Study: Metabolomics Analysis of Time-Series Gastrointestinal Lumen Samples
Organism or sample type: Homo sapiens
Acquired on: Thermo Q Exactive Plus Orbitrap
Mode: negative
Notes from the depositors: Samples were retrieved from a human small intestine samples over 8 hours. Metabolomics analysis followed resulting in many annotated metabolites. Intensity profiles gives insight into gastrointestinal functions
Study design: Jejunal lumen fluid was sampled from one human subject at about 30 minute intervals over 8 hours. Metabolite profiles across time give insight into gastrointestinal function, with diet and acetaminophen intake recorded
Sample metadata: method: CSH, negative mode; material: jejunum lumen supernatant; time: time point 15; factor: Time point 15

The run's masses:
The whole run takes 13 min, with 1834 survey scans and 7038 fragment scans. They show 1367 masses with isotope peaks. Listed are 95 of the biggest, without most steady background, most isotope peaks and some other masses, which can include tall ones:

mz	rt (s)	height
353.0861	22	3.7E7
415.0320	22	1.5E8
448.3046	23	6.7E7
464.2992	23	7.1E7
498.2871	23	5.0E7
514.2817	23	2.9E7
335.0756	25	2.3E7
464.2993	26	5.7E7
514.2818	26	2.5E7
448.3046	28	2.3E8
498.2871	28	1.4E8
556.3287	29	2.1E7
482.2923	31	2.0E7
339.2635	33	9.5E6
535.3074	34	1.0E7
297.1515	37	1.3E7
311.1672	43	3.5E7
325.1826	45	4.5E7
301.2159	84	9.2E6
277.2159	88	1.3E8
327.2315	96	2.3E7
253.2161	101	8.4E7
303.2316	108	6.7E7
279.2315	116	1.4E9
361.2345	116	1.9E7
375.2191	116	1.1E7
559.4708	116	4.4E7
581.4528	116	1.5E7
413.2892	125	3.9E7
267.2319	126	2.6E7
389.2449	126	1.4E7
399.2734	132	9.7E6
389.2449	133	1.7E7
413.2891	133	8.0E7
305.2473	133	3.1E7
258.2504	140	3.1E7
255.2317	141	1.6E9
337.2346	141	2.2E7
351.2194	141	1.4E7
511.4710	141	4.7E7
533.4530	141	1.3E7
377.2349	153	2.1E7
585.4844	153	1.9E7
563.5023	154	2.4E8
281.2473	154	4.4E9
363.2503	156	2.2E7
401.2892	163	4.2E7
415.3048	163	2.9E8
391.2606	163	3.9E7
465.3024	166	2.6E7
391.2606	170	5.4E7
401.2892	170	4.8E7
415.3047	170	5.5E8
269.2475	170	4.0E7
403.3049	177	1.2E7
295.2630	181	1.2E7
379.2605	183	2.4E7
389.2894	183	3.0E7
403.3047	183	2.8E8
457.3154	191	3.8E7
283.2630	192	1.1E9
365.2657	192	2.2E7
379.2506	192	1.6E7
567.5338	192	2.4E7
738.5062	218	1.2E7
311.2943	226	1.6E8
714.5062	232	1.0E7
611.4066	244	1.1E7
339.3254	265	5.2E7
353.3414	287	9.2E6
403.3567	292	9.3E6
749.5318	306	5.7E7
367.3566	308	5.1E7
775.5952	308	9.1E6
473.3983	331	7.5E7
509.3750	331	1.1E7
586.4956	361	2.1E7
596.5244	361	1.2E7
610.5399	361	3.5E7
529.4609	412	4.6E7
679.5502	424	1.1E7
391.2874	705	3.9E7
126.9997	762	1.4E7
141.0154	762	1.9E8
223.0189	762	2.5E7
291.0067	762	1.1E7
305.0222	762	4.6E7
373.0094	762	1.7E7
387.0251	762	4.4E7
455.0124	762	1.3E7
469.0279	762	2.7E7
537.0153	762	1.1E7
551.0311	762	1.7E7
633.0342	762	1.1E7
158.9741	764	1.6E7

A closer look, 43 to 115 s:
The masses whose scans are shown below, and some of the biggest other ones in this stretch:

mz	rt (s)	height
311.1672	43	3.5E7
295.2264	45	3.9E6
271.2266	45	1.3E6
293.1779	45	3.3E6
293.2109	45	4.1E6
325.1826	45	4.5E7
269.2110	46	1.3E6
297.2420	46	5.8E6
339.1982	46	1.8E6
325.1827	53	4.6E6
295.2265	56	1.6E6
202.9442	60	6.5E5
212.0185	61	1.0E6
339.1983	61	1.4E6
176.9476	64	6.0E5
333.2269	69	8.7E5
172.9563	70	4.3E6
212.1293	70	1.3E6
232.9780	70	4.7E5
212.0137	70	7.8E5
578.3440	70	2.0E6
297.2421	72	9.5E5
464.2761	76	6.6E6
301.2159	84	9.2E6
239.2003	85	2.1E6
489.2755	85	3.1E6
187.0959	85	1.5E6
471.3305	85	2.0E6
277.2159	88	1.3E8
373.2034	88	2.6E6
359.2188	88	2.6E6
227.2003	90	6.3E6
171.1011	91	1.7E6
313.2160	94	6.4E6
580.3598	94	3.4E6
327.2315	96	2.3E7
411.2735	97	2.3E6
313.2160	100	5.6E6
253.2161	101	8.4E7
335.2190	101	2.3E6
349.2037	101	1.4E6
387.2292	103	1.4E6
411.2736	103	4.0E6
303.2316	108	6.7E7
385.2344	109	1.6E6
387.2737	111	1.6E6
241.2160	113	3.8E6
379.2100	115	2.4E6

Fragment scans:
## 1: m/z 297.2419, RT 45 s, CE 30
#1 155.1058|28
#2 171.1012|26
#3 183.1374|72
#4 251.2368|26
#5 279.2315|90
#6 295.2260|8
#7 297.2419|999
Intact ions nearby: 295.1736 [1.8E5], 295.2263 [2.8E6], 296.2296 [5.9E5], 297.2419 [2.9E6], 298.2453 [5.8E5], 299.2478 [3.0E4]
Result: Composition C18H33O3-; not identified further. Likely class: Fatty Acyls.
Peak formulas, by exact mass:
  297.2419 = precursor
  279.2315 = C18H31O2- loss of H2O
  251.2368 = C17H31O- loss of CH2O2
  183.1374 = C11H19O2-
  171.1012 = C9H15O3-
  155.1058 = C9H15O2-

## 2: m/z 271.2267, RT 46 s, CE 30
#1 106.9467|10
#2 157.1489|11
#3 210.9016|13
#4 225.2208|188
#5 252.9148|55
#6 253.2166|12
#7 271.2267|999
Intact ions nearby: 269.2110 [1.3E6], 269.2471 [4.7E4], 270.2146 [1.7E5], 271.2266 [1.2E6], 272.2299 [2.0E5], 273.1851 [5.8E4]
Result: Composition C16H31O3-; not identified further.
Peak formulas, by exact mass:
  271.2267 = precursor
  253.2166 = C16H29O2- loss of H2O
  225.2208 = C15H29O- loss of CH2O2

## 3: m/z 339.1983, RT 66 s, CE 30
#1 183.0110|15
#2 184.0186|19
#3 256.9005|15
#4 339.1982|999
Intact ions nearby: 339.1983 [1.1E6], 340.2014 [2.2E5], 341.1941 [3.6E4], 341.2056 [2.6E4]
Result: Likely formula C19H32O3S ([M-H]-, ion C19H31O3S-).
Peak formulas, by exact mass:
  339.1982 = precursor
  184.0186 = C8H8O3S-•
  183.0110 = C8H7O3S-
Structure candidates for C19H32O3S [M-H]-, most likely first:
  4-tridecan-2-ylbenzenesulfonic acid, CCCCCCCCCCCC(C)c1ccc(S(=O)(=O)O)cc1 (in silico), p=0.10
  4-tridecylbenzenesulfonic acid, CCCCCCCCCCCCCc1ccc(S(=O)(=O)O)cc1, p=0.04
  other, p=0.86

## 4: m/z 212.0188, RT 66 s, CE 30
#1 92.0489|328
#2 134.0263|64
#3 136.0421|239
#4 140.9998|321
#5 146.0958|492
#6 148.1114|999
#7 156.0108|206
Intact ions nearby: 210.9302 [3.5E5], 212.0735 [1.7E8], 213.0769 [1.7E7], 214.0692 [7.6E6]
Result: Unassigned. The spectrum may be mixed.

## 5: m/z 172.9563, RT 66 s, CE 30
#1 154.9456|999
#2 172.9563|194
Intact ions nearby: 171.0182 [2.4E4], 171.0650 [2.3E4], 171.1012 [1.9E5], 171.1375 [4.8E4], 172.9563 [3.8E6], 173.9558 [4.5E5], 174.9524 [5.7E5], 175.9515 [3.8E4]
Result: Best ion formula, uncertain: C7H3Cl2O-. May be an in-source fragment.

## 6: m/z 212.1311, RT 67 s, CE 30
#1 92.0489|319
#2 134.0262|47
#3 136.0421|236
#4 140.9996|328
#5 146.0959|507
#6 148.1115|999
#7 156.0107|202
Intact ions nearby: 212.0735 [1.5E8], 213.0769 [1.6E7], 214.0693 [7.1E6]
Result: Unknown. The spectrum may be mixed.

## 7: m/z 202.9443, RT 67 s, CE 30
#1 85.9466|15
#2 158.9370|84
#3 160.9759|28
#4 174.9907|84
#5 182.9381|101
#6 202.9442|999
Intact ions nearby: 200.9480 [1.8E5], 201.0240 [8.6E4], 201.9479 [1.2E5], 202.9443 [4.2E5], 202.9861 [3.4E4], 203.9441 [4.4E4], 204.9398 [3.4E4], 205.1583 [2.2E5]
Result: Likely inorganic or metal-containing ion.

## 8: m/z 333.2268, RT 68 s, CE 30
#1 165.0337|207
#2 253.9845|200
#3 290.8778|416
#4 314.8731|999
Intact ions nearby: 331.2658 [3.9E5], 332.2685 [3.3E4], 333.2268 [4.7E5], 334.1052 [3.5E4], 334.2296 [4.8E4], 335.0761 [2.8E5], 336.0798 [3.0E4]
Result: Best ion formula, uncertain: C17H33O6-. Some main peaks are unassigned, so the spectrum may be mixed.

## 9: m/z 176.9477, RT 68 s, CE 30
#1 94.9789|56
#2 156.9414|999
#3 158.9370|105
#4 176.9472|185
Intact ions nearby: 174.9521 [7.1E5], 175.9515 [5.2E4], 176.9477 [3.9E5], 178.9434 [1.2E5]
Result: Precursor loses H2O to 158.9370, HF to 156.9414.

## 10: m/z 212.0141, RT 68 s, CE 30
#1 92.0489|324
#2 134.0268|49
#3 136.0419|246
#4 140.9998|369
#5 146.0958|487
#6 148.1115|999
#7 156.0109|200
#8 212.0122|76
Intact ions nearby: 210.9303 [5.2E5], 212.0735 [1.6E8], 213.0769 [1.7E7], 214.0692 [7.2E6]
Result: Unassigned. The spectrum may be mixed.

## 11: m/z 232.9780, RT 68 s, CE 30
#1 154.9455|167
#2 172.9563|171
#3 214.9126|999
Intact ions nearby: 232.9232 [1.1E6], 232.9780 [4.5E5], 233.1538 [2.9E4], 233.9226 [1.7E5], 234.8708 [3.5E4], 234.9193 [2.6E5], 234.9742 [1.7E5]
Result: Likely inorganic or metal-containing ion. The spectrum may be mixed.

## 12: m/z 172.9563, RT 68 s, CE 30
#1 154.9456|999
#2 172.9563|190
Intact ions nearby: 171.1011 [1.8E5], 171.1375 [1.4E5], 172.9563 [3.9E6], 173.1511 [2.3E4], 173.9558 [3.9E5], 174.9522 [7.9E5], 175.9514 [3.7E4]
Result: Best ion formula, uncertain: C7H3Cl2O-. May be an in-source fragment.

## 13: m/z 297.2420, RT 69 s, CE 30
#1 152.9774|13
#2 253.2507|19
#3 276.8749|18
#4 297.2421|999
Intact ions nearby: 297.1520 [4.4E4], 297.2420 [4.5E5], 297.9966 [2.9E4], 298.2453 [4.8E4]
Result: Composition C18H33O3-; not identified further.

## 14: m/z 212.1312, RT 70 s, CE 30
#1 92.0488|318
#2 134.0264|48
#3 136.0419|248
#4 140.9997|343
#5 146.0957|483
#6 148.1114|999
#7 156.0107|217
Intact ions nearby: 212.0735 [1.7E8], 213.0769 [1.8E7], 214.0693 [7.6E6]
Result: Unknown. The spectrum may be mixed.

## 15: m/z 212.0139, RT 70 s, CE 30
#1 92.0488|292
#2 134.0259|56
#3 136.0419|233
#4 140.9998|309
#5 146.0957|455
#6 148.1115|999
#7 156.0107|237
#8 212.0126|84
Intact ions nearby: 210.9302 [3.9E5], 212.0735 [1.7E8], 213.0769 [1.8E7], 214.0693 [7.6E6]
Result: No confident match or formula. The spectrum may be mixed.

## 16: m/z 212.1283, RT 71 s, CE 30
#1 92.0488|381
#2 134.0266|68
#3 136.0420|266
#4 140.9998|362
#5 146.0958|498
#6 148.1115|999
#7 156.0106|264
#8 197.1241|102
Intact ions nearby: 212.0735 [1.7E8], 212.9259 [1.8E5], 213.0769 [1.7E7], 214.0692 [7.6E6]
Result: Precursor loses CH2O2 + H2O to 148.1115. The spectrum may be mixed.

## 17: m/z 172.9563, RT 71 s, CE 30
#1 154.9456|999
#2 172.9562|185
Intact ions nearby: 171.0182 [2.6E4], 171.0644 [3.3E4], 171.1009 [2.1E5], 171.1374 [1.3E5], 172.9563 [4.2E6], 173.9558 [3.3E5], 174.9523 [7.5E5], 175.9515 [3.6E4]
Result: Best ion formula, uncertain: C7H3Cl2O-. May be an in-source fragment.

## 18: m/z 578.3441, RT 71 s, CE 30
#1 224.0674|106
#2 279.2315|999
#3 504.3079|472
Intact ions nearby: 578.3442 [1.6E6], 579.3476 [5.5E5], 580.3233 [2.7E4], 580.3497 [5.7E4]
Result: Likely the lipid LPC 18:2 (C26H50NO7P, [M+CH3COO]-).
Peak formulas, by exact mass:
  504.3079 = C25H47NO7P- loss of C3H6O2
  279.2315 = C18H31O2-
  224.0674 = C7H15NO5P-

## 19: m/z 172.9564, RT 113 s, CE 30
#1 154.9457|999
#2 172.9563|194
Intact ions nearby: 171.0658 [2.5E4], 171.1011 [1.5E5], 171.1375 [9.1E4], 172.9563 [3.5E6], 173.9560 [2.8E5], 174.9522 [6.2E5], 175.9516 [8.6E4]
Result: Composition C7H3Cl2O-; not identified further. May be an in-source fragment.

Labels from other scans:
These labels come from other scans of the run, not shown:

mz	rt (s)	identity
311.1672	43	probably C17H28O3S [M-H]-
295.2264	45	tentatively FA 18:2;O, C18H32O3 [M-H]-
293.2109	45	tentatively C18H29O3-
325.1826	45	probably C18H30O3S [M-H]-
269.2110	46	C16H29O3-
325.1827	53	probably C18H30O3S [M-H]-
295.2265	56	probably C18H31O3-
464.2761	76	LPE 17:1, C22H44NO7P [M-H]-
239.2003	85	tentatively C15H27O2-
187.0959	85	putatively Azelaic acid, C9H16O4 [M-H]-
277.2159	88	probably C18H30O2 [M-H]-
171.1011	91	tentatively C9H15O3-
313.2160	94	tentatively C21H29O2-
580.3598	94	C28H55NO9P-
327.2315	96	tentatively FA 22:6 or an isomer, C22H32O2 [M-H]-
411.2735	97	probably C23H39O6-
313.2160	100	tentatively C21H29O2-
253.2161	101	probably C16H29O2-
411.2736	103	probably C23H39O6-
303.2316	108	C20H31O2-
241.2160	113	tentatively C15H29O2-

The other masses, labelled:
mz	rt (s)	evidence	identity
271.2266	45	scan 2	C16H31O3-
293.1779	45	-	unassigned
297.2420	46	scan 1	C18H33O3-
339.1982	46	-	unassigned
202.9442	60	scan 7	probably an inorganic or metal-containing ion
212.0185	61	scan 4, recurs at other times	unassigned (perhaps background, or a peak's tail)
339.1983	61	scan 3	probably C19H32O3S [M-H]-
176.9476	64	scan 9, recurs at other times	unassigned (perhaps background, or a peak's tail)
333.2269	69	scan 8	tentatively C17H33O6- (the spectrum may be mixed)
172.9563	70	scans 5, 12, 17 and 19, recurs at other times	tentatively C7H3Cl2O- (perhaps background, or a peak's tail)
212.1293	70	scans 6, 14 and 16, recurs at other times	unassigned (perhaps background, or a peak's tail)
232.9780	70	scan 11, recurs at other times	probably an inorganic or metal-containing ion (perhaps background, or a peak's tail)
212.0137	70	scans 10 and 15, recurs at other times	unassigned (perhaps background, or a peak's tail)
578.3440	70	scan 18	likely LPC 18:2, C26H50NO7P [M+CH3COO]-
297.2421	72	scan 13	probably C18H33O3-
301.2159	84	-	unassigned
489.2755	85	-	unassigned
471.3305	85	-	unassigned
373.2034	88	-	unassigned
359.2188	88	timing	probably [M-H+CH3COONa]- of the molecule that gives 277.2159 (C18H30O2)
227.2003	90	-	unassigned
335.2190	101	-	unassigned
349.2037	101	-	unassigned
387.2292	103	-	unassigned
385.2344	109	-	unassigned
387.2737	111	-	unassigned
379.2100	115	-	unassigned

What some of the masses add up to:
- At 88 s, 2 masses probably come from one molecule, C18H30O2: 277.2159 [M-H]- and 359.2188 [M-H+CH3COONa]-.